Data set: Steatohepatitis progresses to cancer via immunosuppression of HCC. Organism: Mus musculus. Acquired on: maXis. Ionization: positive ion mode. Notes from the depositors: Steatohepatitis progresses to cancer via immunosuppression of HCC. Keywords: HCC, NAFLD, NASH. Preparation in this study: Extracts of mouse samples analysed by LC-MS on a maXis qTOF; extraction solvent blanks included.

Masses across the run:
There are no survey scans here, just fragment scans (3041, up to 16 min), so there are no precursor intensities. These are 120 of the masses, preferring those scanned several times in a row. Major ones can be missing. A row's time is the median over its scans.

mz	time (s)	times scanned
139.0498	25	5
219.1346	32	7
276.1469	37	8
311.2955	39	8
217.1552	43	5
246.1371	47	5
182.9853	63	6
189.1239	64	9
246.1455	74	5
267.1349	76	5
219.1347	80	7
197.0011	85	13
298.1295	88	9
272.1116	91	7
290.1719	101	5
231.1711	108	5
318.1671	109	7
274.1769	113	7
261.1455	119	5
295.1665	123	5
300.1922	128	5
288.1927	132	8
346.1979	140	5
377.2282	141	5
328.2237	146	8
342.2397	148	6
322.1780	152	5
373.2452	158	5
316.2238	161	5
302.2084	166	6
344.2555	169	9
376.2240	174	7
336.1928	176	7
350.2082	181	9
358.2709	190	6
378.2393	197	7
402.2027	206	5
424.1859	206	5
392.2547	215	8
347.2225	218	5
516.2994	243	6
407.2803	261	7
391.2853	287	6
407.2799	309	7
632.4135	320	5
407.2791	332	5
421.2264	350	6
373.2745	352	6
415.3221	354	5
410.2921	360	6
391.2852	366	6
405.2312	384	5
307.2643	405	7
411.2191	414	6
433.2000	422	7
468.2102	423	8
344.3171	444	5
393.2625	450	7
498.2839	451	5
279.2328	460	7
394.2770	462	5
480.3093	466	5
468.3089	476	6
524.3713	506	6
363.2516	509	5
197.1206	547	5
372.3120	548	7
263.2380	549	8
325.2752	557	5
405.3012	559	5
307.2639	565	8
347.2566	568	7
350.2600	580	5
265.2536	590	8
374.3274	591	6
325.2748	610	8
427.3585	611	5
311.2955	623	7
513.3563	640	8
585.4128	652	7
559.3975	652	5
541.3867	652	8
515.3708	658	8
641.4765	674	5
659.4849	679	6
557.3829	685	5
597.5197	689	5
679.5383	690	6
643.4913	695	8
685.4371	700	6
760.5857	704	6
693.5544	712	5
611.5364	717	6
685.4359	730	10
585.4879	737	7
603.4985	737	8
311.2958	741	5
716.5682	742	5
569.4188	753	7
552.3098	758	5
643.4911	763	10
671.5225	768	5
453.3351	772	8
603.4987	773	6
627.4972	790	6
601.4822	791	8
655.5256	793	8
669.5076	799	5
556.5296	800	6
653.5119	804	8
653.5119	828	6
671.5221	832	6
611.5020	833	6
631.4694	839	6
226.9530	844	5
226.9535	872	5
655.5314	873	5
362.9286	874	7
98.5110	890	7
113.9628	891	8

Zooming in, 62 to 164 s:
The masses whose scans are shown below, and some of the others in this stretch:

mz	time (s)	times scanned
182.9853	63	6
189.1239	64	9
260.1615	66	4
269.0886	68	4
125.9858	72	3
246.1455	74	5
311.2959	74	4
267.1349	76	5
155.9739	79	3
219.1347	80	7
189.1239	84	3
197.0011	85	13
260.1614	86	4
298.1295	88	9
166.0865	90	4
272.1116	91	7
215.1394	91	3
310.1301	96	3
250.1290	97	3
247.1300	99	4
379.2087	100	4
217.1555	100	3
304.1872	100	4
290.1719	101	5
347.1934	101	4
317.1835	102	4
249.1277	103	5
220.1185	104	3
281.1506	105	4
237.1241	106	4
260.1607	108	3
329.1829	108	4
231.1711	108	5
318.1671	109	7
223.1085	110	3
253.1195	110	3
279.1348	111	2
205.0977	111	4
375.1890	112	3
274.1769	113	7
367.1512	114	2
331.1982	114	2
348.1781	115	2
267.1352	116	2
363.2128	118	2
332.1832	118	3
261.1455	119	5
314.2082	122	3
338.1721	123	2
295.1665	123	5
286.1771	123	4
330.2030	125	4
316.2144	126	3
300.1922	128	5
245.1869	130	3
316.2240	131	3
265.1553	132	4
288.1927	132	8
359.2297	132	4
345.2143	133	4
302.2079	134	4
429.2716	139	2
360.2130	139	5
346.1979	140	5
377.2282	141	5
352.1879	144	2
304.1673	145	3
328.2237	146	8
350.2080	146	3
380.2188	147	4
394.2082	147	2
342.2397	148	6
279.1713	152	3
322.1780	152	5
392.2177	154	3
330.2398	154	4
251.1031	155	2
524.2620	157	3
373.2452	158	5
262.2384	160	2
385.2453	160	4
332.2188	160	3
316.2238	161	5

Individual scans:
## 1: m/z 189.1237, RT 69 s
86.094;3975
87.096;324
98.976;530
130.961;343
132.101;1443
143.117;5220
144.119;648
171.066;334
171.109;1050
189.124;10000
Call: C8H17N2O3+; most likely C8H16N2O3 as [M+H]+. No structure assigned. (p = 0.93). Class: Carboxylic acids and derivatives.
Candidates for C8H16N2O3 [M+H]+, with the chance of each: Gly-Leu, CC(C)CC(NC(=O)CN)C(=O)O 0.35 | Gly-Ile, CCC(C)C(NC(=O)CN)C(=O)O 0.15 | none of these 0.50
Annotated peaks: 143.117 = C7H15N2O+ (loss of CH2O2) | 132.101 = C6H14NO2+ (loss of C2H3NO)

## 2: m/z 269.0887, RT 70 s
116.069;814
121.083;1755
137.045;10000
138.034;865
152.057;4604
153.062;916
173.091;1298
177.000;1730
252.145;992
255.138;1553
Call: C10H13N4O5+; most likely C10H12N4O5 as [M+H]+. No structure assigned. (p = 0.90).
Candidates for C10H12N4O5 [M+H]+, with the chance of each: Allopurinol riboside, OCC1OC(n2ncc3c(O)ncnc32)C(O)C1O 0.23 | Inosine, O=c1nc[nH]c2c1ncn2C1OC(CO)C(O)C1O 0.14 | none of these 0.63
Annotated peaks: 173.091 = C7H13N2O3+ (loss of C3N2O2) | 152.057 = C7H8N2O2+• | 137.045 = C5H5N4O+ | 116.069 = C5H10NO2+

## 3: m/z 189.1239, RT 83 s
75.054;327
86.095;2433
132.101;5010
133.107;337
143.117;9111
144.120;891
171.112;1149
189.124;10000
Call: [M+H]+, C8H16N2O3, CC(C)CC(NC(=O)CN)C(=O)O, Gly-Leu [level 2] No standard was run, so an isomer is possible.
Annotated peaks: 189.124 = precursor | 171.112 = C8H15N2O2+ (loss of H2O) | 143.117 = C7H15N2O+ (loss of CH2O2) | 132.101 = C6H14NO2+ (loss of C2H3NO)

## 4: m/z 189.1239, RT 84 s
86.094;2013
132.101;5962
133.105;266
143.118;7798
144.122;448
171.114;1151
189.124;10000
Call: Neutral formula C8H16N2O3 ([M+H]+); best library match Gly-Leu, SMILES CC(C)CC(NC(=O)CN)C(=O)O. No standard was run, so an isomer is possible. Class: Organic acids and derivatives > Carboxylic acids and derivatives.
Annotated peaks: 189.124 = precursor | 143.118 = C7H15N2O+ (loss of CH2O2) | 132.101 = C6H14NO2+ (loss of C2H3NO)

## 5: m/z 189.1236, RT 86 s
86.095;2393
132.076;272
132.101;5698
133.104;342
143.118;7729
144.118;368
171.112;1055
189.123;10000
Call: Neutral formula C8H16N2O3 ([M+H]+); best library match Gly-Leu, SMILES CC(C)CC(NC(=O)CN)C(=O)O. A positional isomer or stereoisomer could give the same spectrum.
Annotated peaks: 189.123 = precursor | 171.112 = C8H15N2O2+ (loss of H2O) | 143.118 = C7H15N2O+ (loss of CH2O2) | 132.101 = C6H14NO2+ (loss of C2H3NO)

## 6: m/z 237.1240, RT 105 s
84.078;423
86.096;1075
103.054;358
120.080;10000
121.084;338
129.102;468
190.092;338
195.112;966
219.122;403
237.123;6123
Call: C12H17N2O3+; most likely C12H16N2O3 as [M+H]+. No structure assigned. (p = 0.94). Class: Carboxylic acids and derivatives.
Annotated peaks: 237.123 = precursor | 195.112 = C10H15N2O2+ (loss of C2H2O) | 129.102 = C6H13N2O+ | 120.080 = C8H10N+ | 86.096 = C5H12N+

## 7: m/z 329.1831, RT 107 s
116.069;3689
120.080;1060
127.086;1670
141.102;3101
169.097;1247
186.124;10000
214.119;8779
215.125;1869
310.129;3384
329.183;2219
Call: C14H25N4O5+; most likely C14H24N4O5 as [M+H]+. No structure assigned. (p = 0.98).
Candidates for C14H24N4O5 [M+H]+, with the chance of each: Asn-Val-Pro, CC(C)C(NC(=O)C(N)CC(N)=O)C(=O)N1CCCC1C(=O)O 0.43 | none of these 0.57
Annotated peaks: 329.183 = precursor | 169.097 = C8H13N2O2+ | 141.102 = C7H13N2O+ | 127.086 = C6H11N2O+ | 120.080 = C8H10N+ | 116.069 = C5H10NO2+

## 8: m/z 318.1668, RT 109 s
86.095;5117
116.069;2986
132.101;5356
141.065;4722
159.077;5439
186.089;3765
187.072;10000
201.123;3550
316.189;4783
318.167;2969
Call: C13H24N3O6+; most likely C13H23N3O6 as [M+H]+. No structure assigned. (p = 0.96).
Annotated peaks: 318.167 = precursor | 201.123 = C9H17N2O3+ | 187.072 = C7H11N2O4+ | 159.077 = C6H11N2O3+ | 141.065 = C6H9N2O2+ | 132.101 = C6H14NO2+

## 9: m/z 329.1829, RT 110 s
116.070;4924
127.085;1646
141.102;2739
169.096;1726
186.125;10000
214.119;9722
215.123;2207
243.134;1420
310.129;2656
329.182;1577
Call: C14H25N4O5+; most likely C14H24N4O5 as [M+H]+. No structure assigned. (p = 0.98).
Candidates for C14H24N4O5 [M+H]+, with the chance of each: Asn-Val-Pro, CC(C)C(NC(=O)C(N)CC(N)=O)C(=O)N1CCCC1C(=O)O 0.43 | none of these 0.57
Annotated peaks: 329.182 = precursor | 169.096 = C8H13N2O2+ | 141.102 = C7H13N2O+ | 127.085 = C6H11N2O+ | 116.070 = C5H10NO2+

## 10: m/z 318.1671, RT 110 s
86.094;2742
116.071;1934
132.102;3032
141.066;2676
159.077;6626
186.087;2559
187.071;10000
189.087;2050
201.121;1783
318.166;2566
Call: C13H24N3O6+; most likely C13H23N3O6 as [M+H]+. No structure assigned. (p = 0.96).
Annotated peaks: 318.166 = precursor | 189.087 = C7H13N2O4+ | 187.071 = C7H11N2O4+ | 186.087 = C7H12N3O3+ | 159.077 = C6H11N2O3+ | 141.066 = C6H9N2O2+ | 132.102 = C6H14NO2+ | 116.071 = C5H10NO2+

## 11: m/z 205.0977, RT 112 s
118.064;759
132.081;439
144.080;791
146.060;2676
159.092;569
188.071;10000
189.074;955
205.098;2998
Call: [M+H]+, C11H12N2O2, NC(Cc1c[nH]c2ccccc12)C(=O)O, Tryptophan [level 2] Ambiguous: O=C(O)CNCc1c[nH]c2ccccc12 fits too.
Annotated peaks: 205.098 = precursor | 159.092 = C10H11N2+ (loss of CH2O2) | 146.060 = C9H8NO+ (loss of C2H5NO) | 144.080 = C10H10N+ (loss of CH3NO2) | 132.081 = C9H10N+ (loss of C2H3NO2) | 118.064 = C8H8N+ (loss of C3H5NO2)

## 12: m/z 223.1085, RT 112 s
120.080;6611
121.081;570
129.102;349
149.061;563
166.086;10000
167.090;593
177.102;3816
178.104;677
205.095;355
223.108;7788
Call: Level 2: Glycyl-L-phenylalanine | C11H14N2O3 | [M+H]+ | NCC(=O)NC(Cc1ccccc1)C(=O)O.
Annotated peaks: 223.108 = precursor | 177.102 = C10H13N2O+ (loss of CH2O2) | 166.086 = C9H12NO2+ (*NC(Cc1ccccc1)C(=O)O) | 120.080 = C8H10N+ phenylalanine immonium

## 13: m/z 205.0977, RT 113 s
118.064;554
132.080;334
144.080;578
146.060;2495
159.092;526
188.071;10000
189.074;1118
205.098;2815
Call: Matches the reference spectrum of Tryptophan. Formula C11H12N2O2, ion [M+H]+, structure c12ccccc1c(CC(N)C(=O)O)c[nH]2. Alternative with the same formula: O=C(O)CNCc1c[nH]c2ccccc12. Class: Organoheterocyclic compounds > Indoles and derivatives.
Annotated peaks: 205.098 = precursor | 188.071 = C11H10NO2+ (loss of NH3) | 159.092 = C10H11N2+ (loss of CH2O2) | 146.060 = C9H8NO+ (loss of C2H5NO) | 144.080 = C10H10N+ (loss of CH3NO2) | 132.080 = C9H10N+ (loss of C2H3NO2) | 118.064 = C8H8N+ (loss of C3H5NO2)

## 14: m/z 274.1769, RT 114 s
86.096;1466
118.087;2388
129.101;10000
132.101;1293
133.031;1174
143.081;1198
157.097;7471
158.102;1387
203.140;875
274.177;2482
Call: C12H24N3O4+; most likely C12H23N3O4 as [M+H]+. No structure assigned. (p = 0.95).
Annotated peaks: 274.177 = precursor | 157.097 = C7H13N2O2+ | 143.081 = C6H11N2O2+ | 132.101 = C6H14NO2+ | 129.101 = C6H13N2O+ | 86.096 = C5H12N+

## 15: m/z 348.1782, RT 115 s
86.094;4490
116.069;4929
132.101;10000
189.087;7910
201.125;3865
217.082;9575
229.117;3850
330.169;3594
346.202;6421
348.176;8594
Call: C14H26N3O7+; most likely C14H25N3O7 as [M+H]+. No structure assigned. (p = 0.94).
Annotated peaks: 348.176 = precursor | 229.117 = C10H17N2O4+ | 217.082 = C8H13N2O5+ | 201.125 = C12H15N3+• | 189.087 = C7H13N2O4+ | 132.101 = C6H14NO2+

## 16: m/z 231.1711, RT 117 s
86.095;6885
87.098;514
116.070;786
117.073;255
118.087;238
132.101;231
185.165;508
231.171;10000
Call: [M+H]+ of Leucylvaline (C11H22N2O3); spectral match. CC(C)CC(N)C(=O)NC(C(=O)O)C(C)C The spectrum does not separate it from CCCCNCC(=O)NC(C(=O)O)C(C)C. (Organic acids and derivatives / Carboxylic acids and derivatives).
Annotated peaks: 231.171 = precursor | 185.165 = C10H21N2O+ (loss of CH2O2) | 132.101 = C6H14NO2+ (loss of C5H9NO) | 118.087 = C5H12NO2+ | 116.070 = C5H10NO2+

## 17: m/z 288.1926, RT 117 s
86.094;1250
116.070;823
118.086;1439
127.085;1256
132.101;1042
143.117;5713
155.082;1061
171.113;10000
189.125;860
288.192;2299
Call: C13H26N3O4+; most likely C13H25N3O4 as [M+H]+. No structure assigned. (p = 0.96).
Candidates for C13H25N3O4 [M+H]+, with the chance of each: Gly-Leu-Val, CC(C)CC(NC(=O)CN)C(=O)NC(C(=O)O)C(C)C 0.06 | Gly-Ile-Val, CCC(C)C(NC(=O)CN)C(=O)NC(C(=O)O)C(C)C 0.04 | none of these 0.90
Annotated peaks: 288.192 = precursor | 171.113 = C8H15N2O2+ | 155.082 = C7H11N2O2+ | 143.117 = C7H15N2O+ | 132.101 = C6H14NO2+ | 127.085 = C6H11N2O+ | 118.086 = C5H12NO2+ | 116.070 = C5H10NO2+

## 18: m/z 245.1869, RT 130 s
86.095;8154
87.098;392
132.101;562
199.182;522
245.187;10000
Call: [M+H]+ of Leucylleucine (C12H24N2O3); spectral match. CC(C)CC(N)C(=O)NC(CC(C)C)C(=O)O Ambiguous: H-Leu-Ile-OH (CCC(C)C(NC(=O)C(N)CC(C)C)C(=O)O) fits too. Compound class: Organic acids and derivatives / Carboxylic acids and derivatives.
Annotated peaks: 245.187 = precursor | 132.101 = C6H14NO2+

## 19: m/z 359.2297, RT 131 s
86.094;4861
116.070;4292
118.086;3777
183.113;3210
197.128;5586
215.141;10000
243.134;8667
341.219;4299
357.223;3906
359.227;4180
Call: C16H31N4O5+; most likely C16H30N4O5 as [M+H]+. No structure assigned. (p = 0.91).
Annotated peaks: 359.227 = precursor | 215.141 = C13H17N3+• | 197.128 = C10H17N2O2+ | 118.086 = C5H12NO2+ | 116.070 = C5H10NO2+

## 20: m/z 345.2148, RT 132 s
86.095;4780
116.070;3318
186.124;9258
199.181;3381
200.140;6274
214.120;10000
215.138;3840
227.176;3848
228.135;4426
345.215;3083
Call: C15H29N4O5+; most likely C15H28N4O5 as [M+H]+. No structure assigned. (p = 0.97).
Candidates for C15H28N4O5 [M+H]+, with the chance of each: Asn-Val-Ile, CCC(C)C(NC(=O)C(NC(=O)C(N)CC(N)=O)C(C)C)C(=O)O 0.07 | Asn-Val-Leu, CC(C)CC(NC(=O)C(NC(=O)C(N)CC(N)=O)C(C)C)C(=O)O 0.05 | Asn-Ile-Val, CCC(C)C(NC(=O)C(N)CC(N)=O)C(=O)NC(C(=O)O)C(C)C 0.03 | none of these 0.85
Annotated peaks: 345.215 = precursor | 215.138 = C10H19N2O3+ | 214.120 = C12H14N4+• | 116.070 = C5H10NO2+

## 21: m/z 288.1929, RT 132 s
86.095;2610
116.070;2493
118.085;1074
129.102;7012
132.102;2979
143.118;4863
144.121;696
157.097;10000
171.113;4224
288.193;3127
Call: C13H26N3O4+; most likely C13H25N3O4 as [M+H]+. No structure assigned. (p = 1.00). Class: Carboxylic acids and derivatives.
Candidates for C13H25N3O4 [M+H]+, with the chance of each: Gly-Val-Leu, CC(C)CC(NC(=O)C(NC(=O)CN)C(C)C)C(=O)O 0.16 | Gly-Leu-Val, CC(C)CC(NC(=O)CN)C(=O)NC(C(=O)O)C(C)C 0.11 | Gly-Val-Ile, CCC(C)C(NC(=O)C(NC(=O)CN)C(C)C)C(=O)O 0.09 | Gly-Ile-Val, CCC(C)C(NC(=O)CN)C(=O)NC(C(=O)O)C(C)C 0.07 | none of these 0.57
Annotated peaks: 288.193 = precursor | 171.113 = C8H15N2O2+ | 157.097 = C7H13N2O2+ | 143.118 = C7H15N2O+ | 132.102 = C6H14NO2+ | 129.102 = C6H13N2O+ | 118.085 = C5H12NO2+ | 116.070 = C5H10NO2+ | 86.095 = C5H12N+

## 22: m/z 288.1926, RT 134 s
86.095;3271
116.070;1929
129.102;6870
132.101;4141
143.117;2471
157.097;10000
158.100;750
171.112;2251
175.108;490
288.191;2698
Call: C13H26N3O4+; most likely C13H25N3O4 as [M+H]+. No structure assigned. (p = 0.99). Class: Carboxylic acids and derivatives.
Candidates for C13H25N3O4 [M+H]+, with the chance of each: Gly-Val-Leu, CC(C)CC(NC(=O)C(NC(=O)CN)C(C)C)C(=O)O 0.16 | Gly-Leu-Val, CC(C)CC(NC(=O)CN)C(=O)NC(C(=O)O)C(C)C 0.11 | Gly-Val-Ile, CCC(C)C(NC(=O)C(NC(=O)CN)C(C)C)C(=O)O 0.09 | Gly-Ile-Val, CCC(C)C(NC(=O)CN)C(=O)NC(C(=O)O)C(C)C 0.07 | none of these 0.57
Annotated peaks: 288.191 = precursor | 175.108 = C7H15N2O3+ | 171.112 = C8H15N2O2+ | 157.097 = C7H13N2O2+ | 143.117 = C7H15N2O+ | 132.101 = C6H14NO2+ | 129.102 = C6H13N2O+ | 116.070 = C5H10NO2+

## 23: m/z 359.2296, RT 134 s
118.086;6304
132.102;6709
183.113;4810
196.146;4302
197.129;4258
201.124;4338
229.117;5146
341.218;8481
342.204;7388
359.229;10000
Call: C16H31N4O5+; most likely C16H30N4O5 as [M+H]+. No structure assigned. (p = 0.98).
Annotated peaks: 359.229 = precursor | 341.218 = C16H29N4O4+ (loss of H2O) | 229.117 = C10H17N2O4+ | 183.113 = C9H15N2O2+ | 132.102 = C6H14NO2+ | 118.086 = C5H12NO2+

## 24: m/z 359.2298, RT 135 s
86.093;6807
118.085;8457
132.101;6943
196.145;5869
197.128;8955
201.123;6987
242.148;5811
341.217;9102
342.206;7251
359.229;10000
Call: C16H31N4O5+; most likely C16H30N4O5 as [M+H]+. No structure assigned. (p = 0.97).
Annotated peaks: 359.229 = precursor | 341.217 = C16H29N4O4+ (loss of H2O) | 242.148 = C11H20N3O3+ | 201.123 = C9H17N2O3+ | 197.128 = C10H17N2O2+ | 132.101 = C6H14NO2+ | 118.085 = C5H12NO2+

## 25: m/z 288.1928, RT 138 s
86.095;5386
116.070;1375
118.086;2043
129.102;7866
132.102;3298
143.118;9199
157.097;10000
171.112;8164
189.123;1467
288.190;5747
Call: C13H26N3O4+; most likely C13H25N3O4 as [M+H]+. No structure assigned. (p = 0.99). Class: Carboxylic acids and derivatives.
Candidates for C13H25N3O4 [M+H]+, with the chance of each: Gly-Val-Leu, CC(C)CC(NC(=O)C(NC(=O)CN)C(C)C)C(=O)O 0.16 | Gly-Leu-Val, CC(C)CC(NC(=O)CN)C(=O)NC(C(=O)O)C(C)C 0.11 | Gly-Val-Ile, CCC(C)C(NC(=O)C(NC(=O)CN)C(C)C)C(=O)O 0.09 | Gly-Ile-Val, CCC(C)C(NC(=O)CN)C(=O)NC(C(=O)O)C(C)C 0.07 | none of these 0.57
Annotated peaks: 288.190 = precursor | 189.123 = C8H17N2O3+ (loss of C5H9NO) | 171.112 = C8H15N2O2+ | 157.097 = C7H13N2O2+ | 143.118 = C7H15N2O+ | 132.102 = C6H14NO2+ | 129.102 = C6H13N2O+ | 118.086 = C5H12NO2+ | 116.070 = C5H10NO2+ | 86.095 = C5H12N+

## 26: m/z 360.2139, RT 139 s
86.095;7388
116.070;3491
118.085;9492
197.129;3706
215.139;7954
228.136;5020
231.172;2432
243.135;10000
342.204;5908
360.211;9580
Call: C16H30N3O6+; most likely C16H29N3O6 as [M+H]+. No structure assigned. (p = 0.94).
Annotated peaks: 360.211 = precursor | 243.135 = C14H17N3O+• | 231.172 = C14H21N3+• | 215.139 = C10H19N2O3+ | 197.129 = C10H17N2O2+ | 118.085 = C5H12NO2+ | 116.070 = C5H10NO2+

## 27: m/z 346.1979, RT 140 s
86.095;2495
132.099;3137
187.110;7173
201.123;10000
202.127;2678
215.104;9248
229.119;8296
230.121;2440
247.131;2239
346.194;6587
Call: C15H28N3O6+; most likely C15H27N3O6 as [M+H]+. No structure assigned. (p = 0.95).
Annotated peaks: 346.194 = precursor | 247.131 = C13H17N3O2+• | 229.119 = C13H15N3O+• | 215.104 = C12H13N3O+• | 201.123 = C9H17N2O3+ | 187.110 = C11H13N3+•

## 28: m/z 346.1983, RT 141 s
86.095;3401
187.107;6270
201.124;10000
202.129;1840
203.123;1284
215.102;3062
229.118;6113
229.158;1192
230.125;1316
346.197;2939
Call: C15H28N3O6+; most likely C15H27N3O6 as [M+H]+. No structure assigned. (p = 0.94).
Annotated peaks: 346.197 = precursor | 229.158 = C14H19N3+• | 229.118 = C10H17N2O4+ | 215.102 = C9H15N2O4+ | 201.124 = C12H15N3+• | 187.107 = C8H15N2O3+

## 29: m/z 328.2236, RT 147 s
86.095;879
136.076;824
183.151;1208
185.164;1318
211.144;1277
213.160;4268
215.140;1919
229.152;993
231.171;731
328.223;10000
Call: C16H30N3O4+; most likely C16H29N3O4 as [M+H]+. No structure assigned. (p = 0.95). Class: Carboxylic acids and derivatives.
Candidates for C16H29N3O4 [M+H]+, with the chance of each: Leu-Val-Pro, CC(C)CC(N)C(=O)NC(C(=O)N1CCCC1C(=O)O)C(C)C 0.06 | Ile-Val-Pro, CCC(C)C(N)C(=O)NC(C(=O)N1CCCC1C(=O)O)C(C)C 0.04 | Val-Leu-Pro, CC(C)CC(NC(=O)C(N)C(C)C)C(=O)N1CCCC1C(=O)O 0.03 | none of these 0.87
Annotated peaks: 328.223 = precursor | 215.140 = C13H17N3+• | 213.160 = C11H21N2O2+ | 211.144 = C11H19N2O2+ | 185.164 = C10H21N2O+ | 136.076 = C8H10NO+ | 86.095 = C5H12N+

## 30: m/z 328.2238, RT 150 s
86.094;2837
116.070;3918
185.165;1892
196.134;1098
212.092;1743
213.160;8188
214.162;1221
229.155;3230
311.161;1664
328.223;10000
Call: C16H30N3O4+; most likely C16H29N3O4 as [M+H]+. No structure assigned. (p = 0.96). Class: Carboxylic acids and derivatives.
Candidates for C16H29N3O4 [M+H]+, with the chance of each: Leu-Val-Pro, CC(C)CC(N)C(=O)NC(C(=O)N1CCCC1C(=O)O)C(C)C 0.06 | Ile-Val-Pro, CCC(C)C(N)C(=O)NC(C(=O)N1CCCC1C(=O)O)C(C)C 0.04 | Val-Leu-Pro, CC(C)CC(NC(=O)C(N)C(C)C)C(=O)N1CCCC1C(=O)O 0.03 | none of these 0.87
Annotated peaks: 328.223 = precursor | 229.155 = C11H21N2O3+ (loss of C5H9NO) | 213.160 = C11H21N2O2+ | 212.092 = C10H14NO4+ | 116.070 = C5H10NO2+

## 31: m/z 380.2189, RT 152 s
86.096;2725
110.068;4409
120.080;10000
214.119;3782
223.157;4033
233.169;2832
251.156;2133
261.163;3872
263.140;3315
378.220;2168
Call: Best ion formula, uncertain: C19H30N3O5+. (p = 0.81).
Candidates for C19H29N3O5 [M+H]+, with the chance of each: Leu-Phe-Thr, CC(C)CC(N)C(=O)NC(Cc1ccccc1)C(=O)NC(C(=O)O)C(C)O 0.09 | Phe-Ile-Thr, CCC(C)C(NC(=O)C(N)Cc1ccccc1)C(=O)NC(C(=O)O)C(C)O 0.06 | Ile-Phe-Thr, CCC(C)C(N)C(=O)NC(Cc1ccccc1)C(=O)NC(C(=O)O)C(C)O 0.06 | Phe-Leu-Thr, CC(C)CC(NC(=O)C(N)Cc1ccccc1)C(=O)NC(C(=O)O)C(C)O 0.04 | none of these 0.75
Annotated peaks: 263.140 = C17H17N3+• | 223.157 = C13H21NO2+• | 214.119 = C9H16N3O3+ | 120.080 = C8H10N+ | 86.096 = C5H12N+

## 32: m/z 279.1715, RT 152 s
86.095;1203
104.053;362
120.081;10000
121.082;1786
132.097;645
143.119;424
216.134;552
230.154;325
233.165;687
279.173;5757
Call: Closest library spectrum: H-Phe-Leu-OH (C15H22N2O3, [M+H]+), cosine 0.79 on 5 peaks; too weak to name it. Formula candidates: C15H23N2O3+ 0.28. Fragments with one fitting formula: 120.081 C8H10N+. Commonly read as 120.081 (phenylalanine immonium), though other structures fit.

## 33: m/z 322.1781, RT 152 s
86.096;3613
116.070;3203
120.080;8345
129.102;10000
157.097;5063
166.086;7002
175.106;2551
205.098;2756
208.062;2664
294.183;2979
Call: Fragments with one fitting formula: 129.102 C6H13N2O+, 116.070 C5H10NO2+, 86.096 C5H12N+. Commonly read as 86.096 (leucine or isoleucine immonium), though other structures fit.

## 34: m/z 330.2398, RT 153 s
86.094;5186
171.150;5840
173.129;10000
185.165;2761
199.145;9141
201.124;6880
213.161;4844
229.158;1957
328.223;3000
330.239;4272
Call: Composition C16H32N3O4+; not identified further. This scan alone may not settle the call.

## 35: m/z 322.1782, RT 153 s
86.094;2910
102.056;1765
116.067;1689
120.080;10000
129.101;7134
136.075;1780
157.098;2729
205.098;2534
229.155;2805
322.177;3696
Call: C16H24N3O4+; most likely C16H23N3O4 as [M+H]+. No structure assigned. This scan alone may not settle the call. (p = 0.82).
Annotated peaks: 322.177 = precursor | 136.075 = C8H10NO+ | 129.101 = C6H13N2O+ | 120.080 = C8H10N+

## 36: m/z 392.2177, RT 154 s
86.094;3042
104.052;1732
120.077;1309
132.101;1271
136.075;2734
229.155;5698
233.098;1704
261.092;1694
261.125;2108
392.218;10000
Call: Best ion formula, uncertain: C20H30N3O5+. This scan alone may not settle the call.

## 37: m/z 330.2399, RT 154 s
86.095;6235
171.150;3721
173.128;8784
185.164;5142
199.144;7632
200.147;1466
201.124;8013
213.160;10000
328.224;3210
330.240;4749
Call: C16H32N3O4+; most likely C16H31N3O4 as [M+H]+. No structure assigned. This scan alone may not settle the call. (p = 0.91).
Annotated peaks: 330.240 = precursor | 199.144 = C10H19N2O2+ | 185.164 = C10H21N2O+ | 173.128 = C8H17N2O2+ | 171.150 = C9H19N2O+ | 86.095 = C5H12N+

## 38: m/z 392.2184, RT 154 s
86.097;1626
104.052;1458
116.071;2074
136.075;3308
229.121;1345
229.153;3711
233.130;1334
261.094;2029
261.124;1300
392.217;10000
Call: C20H30N3O5+; most likely C20H29N3O5 as [M+H]+. No structure assigned. This scan alone may not settle the call. (p = 0.74).
Candidates for C20H29N3O5 [M+H]+, with the chance of each: Tyr-Pro-Ile, CCC(C)C(NC(=O)C1CCCN1C(=O)C(N)Cc1ccc(O)cc1)C(=O)O 0.06 | Tyr-Pro-Leu, CC(C)CC(NC(=O)C1CCCN1C(=O)C(N)Cc1ccc(O)cc1)C(=O)O 0.05 | none of these 0.89
Annotated peaks: 392.217 = precursor | 261.124 = C17H15N3+• | 229.153 = C11H21N2O3+ | 229.121 = C15H17O2+ | 136.075 = C8H10NO+ | 116.071 = C5H10NO2+ | 86.097 = C5H12N+

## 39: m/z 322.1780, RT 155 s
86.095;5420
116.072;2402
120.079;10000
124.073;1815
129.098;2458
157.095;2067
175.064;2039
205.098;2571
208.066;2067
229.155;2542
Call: Best ion formula, uncertain: C16H24N3O4+. This scan alone may not settle the call.

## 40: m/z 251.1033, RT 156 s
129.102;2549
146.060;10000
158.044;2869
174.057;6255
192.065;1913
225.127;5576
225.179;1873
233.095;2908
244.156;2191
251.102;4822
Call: Tentatively 2-acetamido-4-(2-aminophenyl)-4-oxobutanoic acid, CC(=O)NC(CC(=O)c1ccccc1N)C(=O)O (C12H14N2O4, [M+H]+).

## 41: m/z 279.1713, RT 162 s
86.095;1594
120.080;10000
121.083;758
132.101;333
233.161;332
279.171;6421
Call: [M+H]+, C15H22N2O3, CC(C)CC(NC(=O)C(N)Cc1ccccc1)C(=O)O, H-Phe-Leu-OH [level 2] Could also be Phenylalanylisoleucine (CCC(C)C(NC(=O)C(N)Cc1ccccc1)C(=O)O). Belongs to Organic acids and derivatives > Carboxylic acids and derivatives.
Annotated peaks: 279.171 = precursor | 132.101 = C6H14NO2+ | 120.080 = C8H10N+

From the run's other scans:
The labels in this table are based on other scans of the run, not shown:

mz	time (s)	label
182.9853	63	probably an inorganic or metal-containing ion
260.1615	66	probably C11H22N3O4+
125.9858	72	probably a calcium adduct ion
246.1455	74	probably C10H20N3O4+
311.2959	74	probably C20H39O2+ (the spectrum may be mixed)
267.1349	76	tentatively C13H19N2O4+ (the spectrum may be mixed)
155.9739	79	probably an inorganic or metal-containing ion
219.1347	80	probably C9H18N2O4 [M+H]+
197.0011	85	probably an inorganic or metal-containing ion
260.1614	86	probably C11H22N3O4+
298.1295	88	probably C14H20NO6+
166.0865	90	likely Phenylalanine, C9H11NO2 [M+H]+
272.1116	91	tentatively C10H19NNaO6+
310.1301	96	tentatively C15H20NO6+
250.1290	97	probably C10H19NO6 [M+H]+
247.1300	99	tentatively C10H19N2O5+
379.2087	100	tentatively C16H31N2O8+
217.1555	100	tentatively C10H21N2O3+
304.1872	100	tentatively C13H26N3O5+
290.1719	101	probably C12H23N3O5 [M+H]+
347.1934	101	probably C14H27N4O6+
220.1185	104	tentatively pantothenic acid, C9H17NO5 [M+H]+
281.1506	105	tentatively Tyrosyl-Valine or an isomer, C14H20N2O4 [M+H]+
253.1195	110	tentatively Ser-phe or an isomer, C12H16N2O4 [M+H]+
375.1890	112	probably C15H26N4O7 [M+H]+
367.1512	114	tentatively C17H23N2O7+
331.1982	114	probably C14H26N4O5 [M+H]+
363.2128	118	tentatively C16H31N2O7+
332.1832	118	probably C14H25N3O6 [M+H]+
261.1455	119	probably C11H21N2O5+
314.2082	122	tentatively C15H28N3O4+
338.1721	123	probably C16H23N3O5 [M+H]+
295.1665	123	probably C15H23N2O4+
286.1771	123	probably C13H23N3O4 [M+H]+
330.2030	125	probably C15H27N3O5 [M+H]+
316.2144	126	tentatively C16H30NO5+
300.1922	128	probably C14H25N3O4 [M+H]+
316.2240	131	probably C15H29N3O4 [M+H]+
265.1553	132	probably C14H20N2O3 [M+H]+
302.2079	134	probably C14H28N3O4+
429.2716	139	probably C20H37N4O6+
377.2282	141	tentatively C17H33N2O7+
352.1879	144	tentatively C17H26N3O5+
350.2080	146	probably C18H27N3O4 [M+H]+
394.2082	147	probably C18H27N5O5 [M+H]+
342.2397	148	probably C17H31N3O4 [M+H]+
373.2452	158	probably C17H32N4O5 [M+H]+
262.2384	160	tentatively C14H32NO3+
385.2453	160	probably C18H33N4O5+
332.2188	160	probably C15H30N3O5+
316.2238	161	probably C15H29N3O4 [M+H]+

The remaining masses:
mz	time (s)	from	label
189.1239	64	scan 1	probably C8H16N2O3 [M+H]+
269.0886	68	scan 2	probably C10H12N4O5 [M+H]+
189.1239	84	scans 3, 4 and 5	putatively Gly-Leu or an isomer, C8H16N2O3 [M+H]+
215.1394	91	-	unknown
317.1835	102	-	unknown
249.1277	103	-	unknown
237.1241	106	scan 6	probably C12H16N2O3 [M+H]+
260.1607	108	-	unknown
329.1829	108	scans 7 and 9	probably C14H24N4O5 [M+H]+
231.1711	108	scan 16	putatively Leucylvaline or an isomer, C11H22N2O3 [M+H]+
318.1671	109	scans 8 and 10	probably C13H23N3O6 [M+H]+
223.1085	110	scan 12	putatively Glycyl-L-phenylalanine, C11H14N2O3 [M+H]+
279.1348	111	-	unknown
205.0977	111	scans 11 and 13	putatively Tryptophan or an isomer, C11H12N2O2 [M+H]+
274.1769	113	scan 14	probably C12H23N3O4 [M+H]+
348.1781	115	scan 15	probably C14H25N3O7 [M+H]+
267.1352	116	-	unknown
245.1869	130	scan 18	putatively Leucylleucine or an isomer, C12H24N2O3 [M+H]+
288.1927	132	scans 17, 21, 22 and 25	probably C13H25N3O4 [M+H]+
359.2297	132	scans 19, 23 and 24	probably C16H30N4O5 [M+H]+
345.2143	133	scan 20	probably C15H28N4O5 [M+H]+
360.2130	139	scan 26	probably C16H29N3O6 [M+H]+
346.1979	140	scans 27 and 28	probably C15H27N3O6 [M+H]+
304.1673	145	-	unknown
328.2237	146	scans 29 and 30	probably C16H29N3O4 [M+H]+
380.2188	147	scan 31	tentatively C19H30N3O5+
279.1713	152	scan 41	putatively H-Phe-Leu-OH or an isomer, C15H22N2O3 [M+H]+
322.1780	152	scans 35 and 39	probably C16H23N3O4 [M+H]+
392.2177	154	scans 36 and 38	probably C20H29N3O5 [M+H]+
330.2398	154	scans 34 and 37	probably C16H31N3O4 [M+H]+
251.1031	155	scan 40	tentatively 2-acetamido-4-(2-aminophenyl)-4-oxobutanoic acid, C12H14N2O4 [M+H]+
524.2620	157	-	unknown